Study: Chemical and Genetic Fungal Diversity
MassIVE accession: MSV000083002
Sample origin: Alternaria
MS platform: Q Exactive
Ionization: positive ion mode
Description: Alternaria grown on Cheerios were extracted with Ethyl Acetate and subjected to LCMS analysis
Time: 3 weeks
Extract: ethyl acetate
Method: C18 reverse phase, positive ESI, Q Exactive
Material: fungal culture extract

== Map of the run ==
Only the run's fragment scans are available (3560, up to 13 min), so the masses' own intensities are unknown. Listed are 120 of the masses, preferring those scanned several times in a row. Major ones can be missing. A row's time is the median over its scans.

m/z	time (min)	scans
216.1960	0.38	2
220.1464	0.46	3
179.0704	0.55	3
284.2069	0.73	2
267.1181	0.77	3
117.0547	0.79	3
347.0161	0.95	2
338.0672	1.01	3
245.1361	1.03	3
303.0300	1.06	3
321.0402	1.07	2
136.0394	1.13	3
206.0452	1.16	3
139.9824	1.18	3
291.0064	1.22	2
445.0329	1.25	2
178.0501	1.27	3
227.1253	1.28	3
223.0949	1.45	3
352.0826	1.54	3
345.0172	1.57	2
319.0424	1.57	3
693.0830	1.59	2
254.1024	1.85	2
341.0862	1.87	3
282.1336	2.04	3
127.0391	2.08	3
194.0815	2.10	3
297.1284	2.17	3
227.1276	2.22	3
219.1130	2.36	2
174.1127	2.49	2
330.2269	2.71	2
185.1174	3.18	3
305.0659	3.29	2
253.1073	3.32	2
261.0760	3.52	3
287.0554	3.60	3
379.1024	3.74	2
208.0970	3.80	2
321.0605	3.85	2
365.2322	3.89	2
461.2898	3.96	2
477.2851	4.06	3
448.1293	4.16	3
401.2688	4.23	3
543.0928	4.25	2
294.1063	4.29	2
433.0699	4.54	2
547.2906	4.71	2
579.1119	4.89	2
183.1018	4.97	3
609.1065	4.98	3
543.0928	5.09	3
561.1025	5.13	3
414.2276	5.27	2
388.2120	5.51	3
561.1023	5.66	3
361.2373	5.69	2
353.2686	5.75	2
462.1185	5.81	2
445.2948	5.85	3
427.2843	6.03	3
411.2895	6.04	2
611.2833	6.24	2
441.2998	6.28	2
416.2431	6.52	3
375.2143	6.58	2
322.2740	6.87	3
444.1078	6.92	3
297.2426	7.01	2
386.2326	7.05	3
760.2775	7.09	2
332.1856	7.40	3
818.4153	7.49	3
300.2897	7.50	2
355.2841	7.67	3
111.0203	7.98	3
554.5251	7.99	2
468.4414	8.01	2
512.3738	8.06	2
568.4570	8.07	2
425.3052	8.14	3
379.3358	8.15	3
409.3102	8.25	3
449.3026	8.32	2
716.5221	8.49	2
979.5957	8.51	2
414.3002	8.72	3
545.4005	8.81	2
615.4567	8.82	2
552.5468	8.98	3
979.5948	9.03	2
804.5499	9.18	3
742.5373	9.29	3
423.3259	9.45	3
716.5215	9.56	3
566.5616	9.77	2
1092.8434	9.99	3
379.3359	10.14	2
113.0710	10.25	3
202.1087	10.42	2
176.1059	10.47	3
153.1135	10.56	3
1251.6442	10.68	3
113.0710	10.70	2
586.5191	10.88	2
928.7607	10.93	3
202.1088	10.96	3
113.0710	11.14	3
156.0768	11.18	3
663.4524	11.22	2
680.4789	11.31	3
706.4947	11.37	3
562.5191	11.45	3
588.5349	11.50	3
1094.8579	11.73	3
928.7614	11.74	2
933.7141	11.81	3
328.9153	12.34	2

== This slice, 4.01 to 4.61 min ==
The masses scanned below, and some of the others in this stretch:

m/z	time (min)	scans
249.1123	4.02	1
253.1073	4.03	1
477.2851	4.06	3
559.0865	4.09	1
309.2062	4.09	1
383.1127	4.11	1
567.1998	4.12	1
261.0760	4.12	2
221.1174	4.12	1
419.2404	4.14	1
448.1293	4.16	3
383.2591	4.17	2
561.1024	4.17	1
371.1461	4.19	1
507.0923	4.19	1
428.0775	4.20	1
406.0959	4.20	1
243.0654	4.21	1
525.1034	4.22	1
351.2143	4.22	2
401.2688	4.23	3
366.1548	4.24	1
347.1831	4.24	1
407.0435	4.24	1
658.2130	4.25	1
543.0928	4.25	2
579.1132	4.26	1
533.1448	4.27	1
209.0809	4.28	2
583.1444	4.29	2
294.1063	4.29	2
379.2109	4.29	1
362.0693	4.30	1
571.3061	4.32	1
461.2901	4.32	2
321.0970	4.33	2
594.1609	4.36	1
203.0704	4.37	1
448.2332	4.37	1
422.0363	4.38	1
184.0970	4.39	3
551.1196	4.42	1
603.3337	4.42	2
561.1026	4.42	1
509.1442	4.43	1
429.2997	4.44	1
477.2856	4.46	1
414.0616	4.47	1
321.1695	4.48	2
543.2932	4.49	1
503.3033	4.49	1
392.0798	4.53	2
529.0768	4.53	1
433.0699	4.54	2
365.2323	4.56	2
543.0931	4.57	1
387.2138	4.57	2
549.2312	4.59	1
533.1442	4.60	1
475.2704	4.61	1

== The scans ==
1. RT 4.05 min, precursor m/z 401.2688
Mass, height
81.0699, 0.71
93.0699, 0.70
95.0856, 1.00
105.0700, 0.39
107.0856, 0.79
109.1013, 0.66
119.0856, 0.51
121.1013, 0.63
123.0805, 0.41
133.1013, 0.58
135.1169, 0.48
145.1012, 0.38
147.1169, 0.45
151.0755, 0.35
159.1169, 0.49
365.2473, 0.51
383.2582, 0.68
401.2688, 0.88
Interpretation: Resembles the [M+H]+ spectrum of terpestacin (CC1=CCC2(C)C(=O)C(=O)C(=C(C)CO)C2CCC(C)C(O)CCC(C)=CCC1, m/z 403.2843); the precursor differs by -H2. Formula C25H36O4, [M+H]+. Likely change: two fewer hydrogens (one more ring or double bond). The scaffold is a hypothesis.
Peak formulas, by exact mass: 81.0699 = C6H9+; 93.0699 = C7H9+; 95.0856 = C7H11+; 105.0700 = C8H9+; 107.0856 = C8H11+; 109.1013 = C8H13+; 119.0856 = C9H11+; 121.1013 = C9H13+; 123.0805 = C8H11O+; 133.1013 = C10H13+; 135.1169 = C10H15+; 145.1012 = C11H13+; 147.1169 = C11H15+; 151.0755 = C9H11O2+; 159.1169 = C12H15+; 365.2473 = C25H33O2+ (loss of 2 H2O); 383.2582 = C25H35O3+ (loss of H2O); 401.2688 = C25H37O4+ (precursor)

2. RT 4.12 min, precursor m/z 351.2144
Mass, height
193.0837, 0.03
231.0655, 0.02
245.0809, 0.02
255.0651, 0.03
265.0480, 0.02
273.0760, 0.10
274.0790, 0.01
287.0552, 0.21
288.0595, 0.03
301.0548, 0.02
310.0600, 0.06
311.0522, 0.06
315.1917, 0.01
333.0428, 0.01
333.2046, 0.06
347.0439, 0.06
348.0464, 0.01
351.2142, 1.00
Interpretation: Ion formula C18H32NaO5+; adduct and structure open. A better scan would help confirm this.

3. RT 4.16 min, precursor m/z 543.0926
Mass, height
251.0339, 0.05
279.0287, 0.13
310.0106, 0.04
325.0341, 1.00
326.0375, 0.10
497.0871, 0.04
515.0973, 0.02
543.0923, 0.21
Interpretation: Tentative formulas, best first: C29H19O11+, score 0.87. Top candidate: [M+H]+ of C29H18O11. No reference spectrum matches.

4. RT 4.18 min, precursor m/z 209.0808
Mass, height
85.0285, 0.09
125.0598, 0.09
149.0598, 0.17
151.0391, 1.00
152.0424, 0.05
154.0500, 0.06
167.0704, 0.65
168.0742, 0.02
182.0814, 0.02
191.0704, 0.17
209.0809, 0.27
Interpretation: Ion formula C11H13O4+; adduct and structure open.
Peak formulas, by exact mass: 85.0285 = C4H5O2+; 125.0598 = C7H9O2+ (loss of C4H4O2); 149.0598 = C9H9O2+ (loss of C2H4O2); 151.0391 = C8H7O3+ (loss of C3H6O); 167.0704 = C9H11O3+ (loss of C2H2O); 191.0704 = C11H11O3+ (loss of H2O); 209.0809 = C11H13O4+ (precursor)

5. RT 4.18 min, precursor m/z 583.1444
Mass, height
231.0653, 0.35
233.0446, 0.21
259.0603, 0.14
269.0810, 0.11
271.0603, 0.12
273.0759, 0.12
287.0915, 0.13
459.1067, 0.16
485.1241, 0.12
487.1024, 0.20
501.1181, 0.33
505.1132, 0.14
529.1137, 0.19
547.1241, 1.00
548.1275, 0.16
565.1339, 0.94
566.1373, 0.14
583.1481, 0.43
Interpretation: Ion formula C29H27O13+; adduct and structure open.
Peak formulas, by exact mass: 231.0653 = C13H11O4+; 233.0446 = C12H9O5+; 259.0603 = C14H11O5+; 269.0810 = C16H13O4+; 271.0603 = C15H11O5+; 273.0759 = C15H13O5+; 287.0915 = C16H15O5+; 459.1067 = C26H19O8+; 485.1241 = C28H21O8+; 487.1024 = C27H19O9+; 501.1181 = C28H21O9+; 505.1132 = C27H21O10+ (loss of C2H6O3); 529.1137 = C29H21O10+ (loss of 3 H2O); 547.1241 = C29H23O11+ (loss of 2 H2O); 565.1339 = C29H25O12+ (loss of H2O); 583.1481 = C29H27O13+ (precursor)

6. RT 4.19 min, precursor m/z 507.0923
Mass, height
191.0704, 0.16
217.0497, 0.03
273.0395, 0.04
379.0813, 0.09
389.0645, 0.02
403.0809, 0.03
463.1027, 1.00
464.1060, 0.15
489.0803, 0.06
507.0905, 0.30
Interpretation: Ion formula probably C26H19O11+.
Peak formulas, by exact mass: 191.0704 = C11H11O3+; 273.0395 = C14H9O6+; 379.0813 = C21H15O7+; 463.1027 = C25H19O9+ (loss of CO2); 489.0803 = C26H17O10+ (loss of H2O); 507.0905 = C26H19O11+ (precursor)

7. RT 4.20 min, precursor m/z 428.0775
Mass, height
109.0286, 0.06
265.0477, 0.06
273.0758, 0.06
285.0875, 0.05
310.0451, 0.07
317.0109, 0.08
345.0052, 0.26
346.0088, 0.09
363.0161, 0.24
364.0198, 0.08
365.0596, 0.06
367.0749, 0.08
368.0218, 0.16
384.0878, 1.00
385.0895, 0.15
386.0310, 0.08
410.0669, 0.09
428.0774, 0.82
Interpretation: Precursor loses CO2 to 384.0878. Fragments with one fitting formula: 109.0286 C6H5O2+. Tentative formulas, best first: C18H20Cl2N3O5+, score 0.26. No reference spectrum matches.

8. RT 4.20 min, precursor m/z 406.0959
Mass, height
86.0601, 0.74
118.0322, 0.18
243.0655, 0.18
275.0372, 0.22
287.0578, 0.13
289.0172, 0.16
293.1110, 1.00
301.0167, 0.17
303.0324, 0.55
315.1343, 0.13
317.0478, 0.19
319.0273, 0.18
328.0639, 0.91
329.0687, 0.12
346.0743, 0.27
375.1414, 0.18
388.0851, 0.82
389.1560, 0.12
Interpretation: Precursor loses H2O to 388.0851, C2H4O2 to 346.0743. Fragments with one fitting formula: 86.0601 C4H8NO+. No confident formula. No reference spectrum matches.

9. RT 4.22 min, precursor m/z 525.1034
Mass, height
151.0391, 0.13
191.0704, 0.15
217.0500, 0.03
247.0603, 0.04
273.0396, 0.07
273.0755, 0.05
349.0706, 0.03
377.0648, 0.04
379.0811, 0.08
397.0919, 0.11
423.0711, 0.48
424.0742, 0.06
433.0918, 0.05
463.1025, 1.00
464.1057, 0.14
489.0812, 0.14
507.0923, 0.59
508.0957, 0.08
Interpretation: Ion formula probably C26H21O12+.
Peak formulas, by exact mass: 151.0391 = C8H7O3+; 191.0704 = C11H11O3+; 247.0603 = C13H11O5+; 273.0396 = C14H9O6+; 273.0755 = C15H13O5+; 377.0648 = C21H13O7+; 379.0811 = C21H15O7+; 397.0919 = C21H17O8+; 423.0711 = C22H15O9+; 433.0918 = C24H17O8+ (loss of C2H4O4); 463.1025 = C25H19O9+ (loss of CH2O3); 489.0812 = C26H17O10+ (loss of 2 H2O); 507.0923 = C26H19O11+ (loss of H2O)

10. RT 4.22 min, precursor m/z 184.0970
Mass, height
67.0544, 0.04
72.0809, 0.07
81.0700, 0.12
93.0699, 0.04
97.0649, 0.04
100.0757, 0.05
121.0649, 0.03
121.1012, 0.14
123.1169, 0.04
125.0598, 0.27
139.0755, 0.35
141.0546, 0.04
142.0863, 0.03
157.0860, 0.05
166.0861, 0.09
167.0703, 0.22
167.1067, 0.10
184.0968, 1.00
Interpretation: Likely formula C9H13NO3 ([M+H]+, ion C9H14NO3+).
Peak formulas, by exact mass: 67.0544 = C5H7+; 72.0809 = C4H10N+; 81.0700 = C6H9+; 93.0699 = C7H9+ (loss of C2H5NO3); 97.0649 = C6H9O+ (loss of C3H5NO2); 100.0757 = C5H10NO+ (loss of C4H4O2); 121.0649 = C8H9O+ (loss of CH5NO2); 125.0598 = C7H9O2+ (loss of C2H5NO); 139.0755 = C8H11O2+ (loss of CH3NO); 141.0546 = C7H9O3+ (loss of C2H5N); 142.0863 = C7H12NO2+ (loss of C2H2O); 157.0860 = C8H13O3+ (loss of HCN); 166.0861 = C9H12NO2+ (loss of H2O); 167.0703 = C9H11O3+ (loss of NH3); 184.0968 = C9H14NO3+ (precursor)
Candidates for C9H13NO3 [M+H]+, with the chance of each: 3-Aipta, CC(=O)C1=C(O)C(C(C)C)NC1=O: 20%; other: 80%

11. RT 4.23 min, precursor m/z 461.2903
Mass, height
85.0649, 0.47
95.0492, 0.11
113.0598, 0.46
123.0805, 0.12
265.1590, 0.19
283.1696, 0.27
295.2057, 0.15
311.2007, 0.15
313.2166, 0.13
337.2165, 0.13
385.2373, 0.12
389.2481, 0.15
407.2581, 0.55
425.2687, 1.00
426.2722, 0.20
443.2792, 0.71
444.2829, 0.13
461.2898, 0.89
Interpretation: Ion formula C27H41O6+; adduct and structure open.
Peak formulas, by exact mass: 85.0649 = C5H9O+; 95.0492 = C6H7O+; 113.0598 = C6H9O2+; 123.0805 = C8H11O+; 283.1696 = C19H23O2+; 295.2057 = C21H27O+; 311.2007 = C21H27O2+; 313.2166 = C21H29O2+; 385.2373 = C24H33O4+ (loss of C3H8O2); 389.2481 = C27H33O2+; 407.2581 = C27H35O3+ (loss of 3 H2O); 425.2687 = C27H37O4+ (loss of 2 H2O); 443.2792 = C27H39O5+ (loss of H2O); 461.2898 = C27H41O6+ (precursor)

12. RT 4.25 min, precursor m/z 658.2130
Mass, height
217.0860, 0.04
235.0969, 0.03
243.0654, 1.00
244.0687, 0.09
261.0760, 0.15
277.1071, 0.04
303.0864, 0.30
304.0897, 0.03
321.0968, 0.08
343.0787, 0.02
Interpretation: Ion formula C32H36NO14+; adduct and structure open. Another ion of the same compound would help confirm this.
Peak formulas, by exact mass: 217.0860 = C13H13O3+; 243.0654 = C14H11O4+; 261.0760 = C14H13O5+; 277.1071 = C15H17O5+; 303.0864 = C16H15O6+; 321.0968 = C16H17O7+

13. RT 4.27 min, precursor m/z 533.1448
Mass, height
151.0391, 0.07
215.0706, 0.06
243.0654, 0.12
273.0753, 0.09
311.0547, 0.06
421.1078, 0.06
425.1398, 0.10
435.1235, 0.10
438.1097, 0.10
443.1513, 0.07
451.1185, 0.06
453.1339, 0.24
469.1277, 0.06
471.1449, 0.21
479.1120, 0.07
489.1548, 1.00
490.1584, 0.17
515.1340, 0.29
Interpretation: Likely formula C29H24O10 ([M+H]+, ion C29H25O10+).
Peak formulas, by exact mass: 151.0391 = C8H7O3+; 215.0706 = C13H11O3+; 243.0654 = C14H11O4+; 273.0753 = C15H13O5+; 311.0547 = C17H11O6+; 421.1078 = C27H17O5+; 425.1398 = C27H21O5+; 435.1235 = C28H19O5+; 451.1185 = C28H19O6+; 453.1339 = C28H21O6+ (loss of CH4O4); 469.1277 = C28H21O7+ (loss of CH2O2 + H2O); 471.1449 = C28H23O7+ (loss of CH2O3); 479.1120 = C29H19O7+ (loss of 3 H2O); 489.1548 = C28H25O8+ (loss of CO2); 515.1340 = C29H23O9+ (loss of H2O)

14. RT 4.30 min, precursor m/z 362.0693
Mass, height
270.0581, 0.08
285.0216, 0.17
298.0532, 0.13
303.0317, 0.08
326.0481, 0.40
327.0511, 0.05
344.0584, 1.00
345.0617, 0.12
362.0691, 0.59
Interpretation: Likely formula C17H15NO6S ([M+H]+, ion C17H16NO6S+).
Peak formulas, by exact mass: 270.0581 = C15H12NO2S+ (loss of C2H4O4); 285.0216 = C15H9O4S+ (loss of C2H7NO2); 298.0532 = C16H12NO3S+ (loss of CH2O2 + H2O); 303.0317 = C15H11O5S+ (loss of C2H5NO); 326.0481 = C17H12NO4S+ (loss of 2 H2O); 344.0584 = C17H14NO5S+ (loss of H2O); 362.0691 = C17H16NO6S+ (precursor)

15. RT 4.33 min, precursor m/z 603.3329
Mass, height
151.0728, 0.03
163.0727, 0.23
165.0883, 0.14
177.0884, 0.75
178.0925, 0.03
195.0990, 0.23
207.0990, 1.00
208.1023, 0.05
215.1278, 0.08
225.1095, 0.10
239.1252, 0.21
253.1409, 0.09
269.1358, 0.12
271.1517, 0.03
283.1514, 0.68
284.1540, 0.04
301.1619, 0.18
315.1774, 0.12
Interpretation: No confident formula. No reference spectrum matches.

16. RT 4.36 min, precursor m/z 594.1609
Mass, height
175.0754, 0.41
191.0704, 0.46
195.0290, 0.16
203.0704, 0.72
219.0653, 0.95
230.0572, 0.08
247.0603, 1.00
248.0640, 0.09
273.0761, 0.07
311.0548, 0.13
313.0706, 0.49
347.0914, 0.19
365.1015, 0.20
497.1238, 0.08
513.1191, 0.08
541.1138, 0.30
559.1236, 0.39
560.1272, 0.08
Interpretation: Likely formula C30H24O12 ([M+NH4]+, ion C30H28NO12+).
Peak formulas, by exact mass: 175.0754 = C11H11O2+; 191.0704 = C11H11O3+; 195.0290 = C9H7O5+; 203.0704 = C12H11O3+; 219.0653 = C12H11O4+; 247.0603 = C13H11O5+; 273.0761 = C15H13O5+; 311.0548 = C17H11O6+; 313.0706 = C17H13O6+; 347.0914 = C21H15O5+; 365.1015 = C21H17O6+; 497.1238 = C29H21O8+; 513.1191 = C29H21O9+; 541.1138 = C30H21O10+ (loss of 2 H2O + NH3); 559.1236 = C30H23O11+ (loss of H2O + NH3)

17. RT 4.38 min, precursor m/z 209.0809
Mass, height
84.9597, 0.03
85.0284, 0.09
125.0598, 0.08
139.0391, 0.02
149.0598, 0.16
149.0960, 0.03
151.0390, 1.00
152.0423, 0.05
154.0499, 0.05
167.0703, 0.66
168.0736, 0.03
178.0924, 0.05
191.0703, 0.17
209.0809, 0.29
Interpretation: Ion formula C11H13O4+; adduct and structure open.
Peak formulas, by exact mass: 85.0284 = C4H5O2+; 125.0598 = C7H9O2+ (loss of C4H4O2); 149.0598 = C9H9O2+ (loss of C2H4O2); 151.0390 = C8H7O3+ (loss of C3H6O); 167.0703 = C9H11O3+ (loss of C2H2O); 191.0703 = C11H11O3+ (loss of H2O); 209.0809 = C11H13O4+ (precursor)

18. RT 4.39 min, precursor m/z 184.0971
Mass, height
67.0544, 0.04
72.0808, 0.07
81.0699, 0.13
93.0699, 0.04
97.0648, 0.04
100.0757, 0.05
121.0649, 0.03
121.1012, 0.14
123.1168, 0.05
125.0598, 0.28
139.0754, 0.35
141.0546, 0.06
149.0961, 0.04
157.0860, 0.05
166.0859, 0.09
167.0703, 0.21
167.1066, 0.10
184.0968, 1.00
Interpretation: Likely formula C9H13NO3 ([M+H]+, ion C9H14NO3+).
Peak formulas, by exact mass: 67.0544 = C5H7+; 72.0808 = C4H10N+; 81.0699 = C6H9+; 93.0699 = C7H9+ (loss of C2H5NO3); 97.0648 = C6H9O+ (loss of C3H5NO2); 100.0757 = C5H10NO+ (loss of C4H4O2); 121.0649 = C8H9O+ (loss of CH5NO2); 125.0598 = C7H9O2+ (loss of C2H5NO); 139.0754 = C8H11O2+ (loss of CH3NO); 141.0546 = C7H9O3+ (loss of C2H5N); 157.0860 = C8H13O3+ (loss of HCN); 166.0859 = C9H12NO2+ (loss of H2O); 167.0703 = C9H11O3+ (loss of NH3); 184.0968 = C9H14NO3+ (precursor)
Candidates for C9H13NO3 [M+H]+, with the chance of each: 3-Aipta, CC(=O)C1=C(O)C(C(C)C)NC1=O: 20%; other: 80%

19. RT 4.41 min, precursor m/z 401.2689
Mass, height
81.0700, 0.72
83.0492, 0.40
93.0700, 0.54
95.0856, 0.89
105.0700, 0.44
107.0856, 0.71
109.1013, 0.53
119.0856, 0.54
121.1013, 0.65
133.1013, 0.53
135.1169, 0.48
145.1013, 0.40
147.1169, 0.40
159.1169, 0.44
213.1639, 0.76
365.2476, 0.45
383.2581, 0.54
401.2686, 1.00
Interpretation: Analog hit: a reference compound | COC(=O)C1(C)CCC2(C)CCC3(C)C(=C2C1)CC(=O)C1C2(C)CCC(O)C(C)(C)C2CCC13C | [M+H]+ | delta -84.0939 | -C6H12. Formula C25H36O4, [M+H]+. The formula is firmer than the structure.
Peak formulas, by exact mass: 81.0700 = C6H9+; 83.0492 = C5H7O+; 93.0700 = C7H9+; 95.0856 = C7H11+; 105.0700 = C8H9+; 107.0856 = C8H11+; 109.1013 = C8H13+; 119.0856 = C9H11+; 121.1013 = C9H13+; 133.1013 = C10H13+; 135.1169 = C10H15+; 145.1013 = C11H13+; 147.1169 = C11H15+; 159.1169 = C12H15+; 213.1639 = C16H21+; 401.2686 = C25H37O4+ (precursor)

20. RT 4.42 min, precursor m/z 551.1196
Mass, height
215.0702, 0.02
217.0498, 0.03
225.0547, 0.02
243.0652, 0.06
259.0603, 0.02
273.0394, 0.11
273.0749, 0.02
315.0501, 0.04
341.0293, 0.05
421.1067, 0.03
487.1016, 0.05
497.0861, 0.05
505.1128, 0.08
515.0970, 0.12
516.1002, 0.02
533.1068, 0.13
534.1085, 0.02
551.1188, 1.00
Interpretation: Likely formula C28H22O12 ([M+H]+, ion C28H23O12+).
Peak formulas, by exact mass: 215.0702 = C13H11O3+; 217.0498 = C12H9O4+; 225.0547 = C14H9O3+; 243.0652 = C14H11O4+; 259.0603 = C14H11O5+; 273.0394 = C14H9O6+; 273.0749 = C15H13O5+; 315.0501 = C16H11O7+; 341.0293 = C17H9O8+; 421.1067 = C27H17O5+; 487.1016 = C27H19O9+ (loss of CH2O2 + H2O); 497.0861 = C28H17O9+ (loss of 3 H2O); 505.1128 = C27H21O10+ (loss of CH2O2); 515.0970 = C28H19O10+ (loss of 2 H2O); 533.1068 = C28H21O11+ (loss of H2O); 551.1188 = C28H23O12+ (precursor)

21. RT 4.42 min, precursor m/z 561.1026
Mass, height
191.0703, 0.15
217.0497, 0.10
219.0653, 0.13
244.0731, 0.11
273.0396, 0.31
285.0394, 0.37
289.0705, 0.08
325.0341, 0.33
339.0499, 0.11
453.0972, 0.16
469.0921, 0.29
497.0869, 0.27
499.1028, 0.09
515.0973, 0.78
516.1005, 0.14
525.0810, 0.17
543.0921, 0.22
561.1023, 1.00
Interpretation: Likely formula C29H20O12 ([M+H]+, ion C29H21O12+).
Peak formulas, by exact mass: 191.0703 = C11H11O3+; 217.0497 = C12H9O4+; 219.0653 = C12H11O4+; 244.0731 = C14H12O4+•; 273.0396 = C14H9O6+; 285.0394 = C15H9O6+; 289.0705 = C15H13O6+; 325.0341 = C17H9O7+; 339.0499 = C18H11O7+; 453.0972 = C27H17O7+; 469.0921 = C27H17O8+ (loss of C2H4O4); 497.0869 = C28H17O9+ (loss of CH2O2 + H2O); 499.1028 = C28H19O9+ (loss of CH2O3); 515.0973 = C28H19O10+ (loss of CH2O2); 525.0810 = C29H17O10+ (loss of 2 H2O); 543.0921 = C29H19O11+ (loss of H2O); 561.1023 = C29H21O12+ (precursor)
Candidates for C29H20O12 [M+H]+, with the chance of each: Alternarlactone B, COc1cc(O)c2c(c1)C1=CC(=O)C3(O)Oc4c(O)cc5oc(=O)c6c(O)cc(OC)cc6c5c4C3C1(C)OC2=O: 11%; Verrulactone E, COc1cc(O)c2c(c1)C1=CC(=O)C3(O)c4c(OC)cc(O)c5c(=O)oc6cc(O)c(O)c(c6c45)C3C1(C)OC2=O: 5%; other: 84%

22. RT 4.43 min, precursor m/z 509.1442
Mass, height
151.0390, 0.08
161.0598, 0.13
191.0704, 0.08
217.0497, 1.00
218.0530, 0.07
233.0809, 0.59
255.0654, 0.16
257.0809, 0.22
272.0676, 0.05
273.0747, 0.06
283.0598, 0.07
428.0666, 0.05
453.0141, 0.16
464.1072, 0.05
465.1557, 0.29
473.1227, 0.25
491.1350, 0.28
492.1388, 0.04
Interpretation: Ion formula probably C27H25O10+.
Peak formulas, by exact mass: 151.0390 = C8H7O3+; 161.0598 = C10H9O2+; 191.0704 = C11H11O3+; 217.0497 = C12H9O4+; 233.0809 = C13H13O4+; 255.0654 = C15H11O4+; 257.0809 = C15H13O4+; 283.0598 = C16H11O5+; 465.1557 = C26H25O8+ (loss of CO2); 473.1227 = C27H21O8+ (loss of 2 H2O); 491.1350 = C27H23O9+ (loss of H2O)

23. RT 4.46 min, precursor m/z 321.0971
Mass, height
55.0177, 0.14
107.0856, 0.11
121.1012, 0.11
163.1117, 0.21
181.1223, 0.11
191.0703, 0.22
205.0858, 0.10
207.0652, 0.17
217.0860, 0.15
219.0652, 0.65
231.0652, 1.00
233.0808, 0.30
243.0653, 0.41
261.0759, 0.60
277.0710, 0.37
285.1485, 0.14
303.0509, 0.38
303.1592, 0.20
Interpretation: Likely formula C16H16O7 ([M+H]+, ion C16H17O7+).
Peak formulas, by exact mass: 55.0177 = C3H3O+; 107.0856 = C8H11+; 121.1012 = C9H13+; 191.0703 = C11H11O3+; 205.0858 = C12H13O3+; 207.0652 = C11H11O4+; 217.0860 = C13H13O3+; 219.0652 = C12H11O4+; 231.0652 = C13H11O4+ (loss of C3H6O3); 233.0808 = C13H13O4+ (loss of C3H4O3); 243.0653 = C14H11O4+ (loss of C2H6O3); 261.0759 = C14H13O5+ (loss of C2H4O2); 277.0710 = C14H13O6+ (loss of C2H4O)
Candidates for C16H16O7 [M+H]+, with the chance of each: Rhytidchromone A, COc1cc(O)c2c(=O)cc(C)oc2c1C1CC(OC)C(=O)O1: 16%; other: 84%

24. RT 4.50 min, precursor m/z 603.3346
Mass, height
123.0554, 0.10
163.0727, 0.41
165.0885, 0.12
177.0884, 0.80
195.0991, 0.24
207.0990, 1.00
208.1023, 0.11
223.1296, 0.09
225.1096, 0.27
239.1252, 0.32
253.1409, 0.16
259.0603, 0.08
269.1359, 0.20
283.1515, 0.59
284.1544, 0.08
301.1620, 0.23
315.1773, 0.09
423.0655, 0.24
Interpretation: Level 4: C26H46N6O10 | [M+H]+.
Peak formulas, by exact mass: 123.0554 = C6H7N2O+; 163.0727 = C6H7N6+; 165.0885 = C6H9N6+; 177.0884 = C7H9N6+; 195.0991 = C7H11N6O+; 207.0990 = C8H11N6O+; 225.1096 = C8H13N6O2+; 239.1252 = C9H15N6O2+; 253.1409 = C10H17N6O2+; 259.0603 = C14H11O5+; 269.1359 = C10H17N6O3+; 283.1515 = C11H19N6O3+; 301.1620 = C11H21N6O4+

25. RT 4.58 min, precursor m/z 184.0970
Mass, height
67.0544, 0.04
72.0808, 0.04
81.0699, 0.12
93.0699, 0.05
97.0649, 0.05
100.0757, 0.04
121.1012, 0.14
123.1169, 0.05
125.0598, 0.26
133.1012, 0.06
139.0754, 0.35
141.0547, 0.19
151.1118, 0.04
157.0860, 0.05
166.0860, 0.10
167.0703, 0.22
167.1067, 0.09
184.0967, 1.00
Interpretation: Likely formula C9H13NO3 ([M+H]+, ion C9H14NO3+).
Peak formulas, by exact mass: 67.0544 = C5H7+; 72.0808 = C4H10N+; 81.0699 = C6H9+; 93.0699 = C7H9+ (loss of C2H5NO3); 97.0649 = C6H9O+ (loss of C3H5NO2); 100.0757 = C5H10NO+ (loss of C4H4O2); 125.0598 = C7H9O2+ (loss of C2H5NO); 139.0754 = C8H11O2+ (loss of CH3NO); 141.0547 = C7H9O3+ (loss of C2H5N); 157.0860 = C8H13O3+ (loss of HCN); 166.0860 = C9H12NO2+ (loss of H2O); 167.0703 = C9H11O3+ (loss of NH3); 184.0967 = C9H14NO3+ (precursor)
Candidates for C9H13NO3 [M+H]+, with the chance of each: 3-Aipta, CC(=O)C1=C(O)C(C(C)C)NC1=O: 20%; other: 80%

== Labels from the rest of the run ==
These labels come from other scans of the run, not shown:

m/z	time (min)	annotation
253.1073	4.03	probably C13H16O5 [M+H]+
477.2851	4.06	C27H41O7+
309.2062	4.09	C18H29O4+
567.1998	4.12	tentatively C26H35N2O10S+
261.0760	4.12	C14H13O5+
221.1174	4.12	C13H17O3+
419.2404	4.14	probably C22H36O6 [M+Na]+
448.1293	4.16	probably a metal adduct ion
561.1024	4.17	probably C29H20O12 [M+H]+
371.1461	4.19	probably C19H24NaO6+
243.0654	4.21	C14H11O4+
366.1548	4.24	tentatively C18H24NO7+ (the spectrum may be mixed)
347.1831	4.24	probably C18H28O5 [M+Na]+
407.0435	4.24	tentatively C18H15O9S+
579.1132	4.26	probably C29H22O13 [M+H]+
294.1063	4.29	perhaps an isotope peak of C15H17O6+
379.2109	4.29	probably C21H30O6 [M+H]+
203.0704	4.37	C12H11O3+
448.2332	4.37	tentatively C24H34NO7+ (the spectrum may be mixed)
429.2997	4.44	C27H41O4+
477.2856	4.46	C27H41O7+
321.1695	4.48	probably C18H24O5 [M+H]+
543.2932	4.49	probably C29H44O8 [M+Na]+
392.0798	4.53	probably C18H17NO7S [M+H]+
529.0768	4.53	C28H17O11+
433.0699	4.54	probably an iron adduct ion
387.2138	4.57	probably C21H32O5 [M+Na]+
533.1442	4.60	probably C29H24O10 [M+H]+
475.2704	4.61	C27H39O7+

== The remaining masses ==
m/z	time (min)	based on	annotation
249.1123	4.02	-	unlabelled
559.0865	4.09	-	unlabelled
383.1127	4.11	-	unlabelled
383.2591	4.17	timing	probably [M+H-H2O]+ of the molecule that gives 401.2688 (C25H36O4)
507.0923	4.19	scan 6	tentatively C26H19O11+
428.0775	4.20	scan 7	unlabelled
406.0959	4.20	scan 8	unlabelled
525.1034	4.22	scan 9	tentatively C26H21O12+
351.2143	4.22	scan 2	probably C18H32NaO5+
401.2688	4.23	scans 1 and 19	probably C25H36O4 [M+H]+
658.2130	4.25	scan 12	probably C32H36NO14+
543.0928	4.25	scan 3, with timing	probably [M+H-H2O]+ of the molecule that gives 561.1024 (C29H20O12)
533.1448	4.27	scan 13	probably C29H24O10 [M+H]+
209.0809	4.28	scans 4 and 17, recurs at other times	C11H13O4+ (perhaps background, or a peak's tail)
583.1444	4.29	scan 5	C29H27O13+
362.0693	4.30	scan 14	probably C17H15NO6S [M+H]+
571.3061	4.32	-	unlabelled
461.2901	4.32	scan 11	C27H41O6+
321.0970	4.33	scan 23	probably C16H16O7 [M+H]+
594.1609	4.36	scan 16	probably C30H24O12 [M+NH4]+
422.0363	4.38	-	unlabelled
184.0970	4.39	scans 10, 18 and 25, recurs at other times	probably C9H13NO3 [M+H]+ (perhaps background, or a peak's tail)
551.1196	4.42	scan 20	probably C28H22O12 [M+H]+
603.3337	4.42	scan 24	probably C26H46N6O10 [M+H]+
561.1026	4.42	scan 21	probably C29H20O12 [M+H]+
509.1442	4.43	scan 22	tentatively C27H25O10+
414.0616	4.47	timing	probably [M+Na]+ of the molecule that gives 392.0798 (C18H17NO7S)
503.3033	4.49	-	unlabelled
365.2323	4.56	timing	probably [M+H]+ of the molecule that gives 387.2138 (C21H32O5)
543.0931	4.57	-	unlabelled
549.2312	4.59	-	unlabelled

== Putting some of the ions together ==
- At 4.17 min, 2 masses probably come from one molecule, C29H20O12: 561.1024 [M+H]+ and 543.0928 [M+H-H2O]+.
- At 4.23 min, 2 masses probably come from one molecule, C25H36O4: 401.2688 [M+H]+ and 383.2591 [M+H-H2O]+.
- At 4.53 min, 2 masses probably come from one molecule, C18H17NO7S: 392.0798 [M+H]+ and 414.0616 [M+Na]+.
- At 4.57 min, 2 masses probably come from one molecule, C21H32O5: 387.2138 [M+Na]+ and 365.2323 [M+H]+.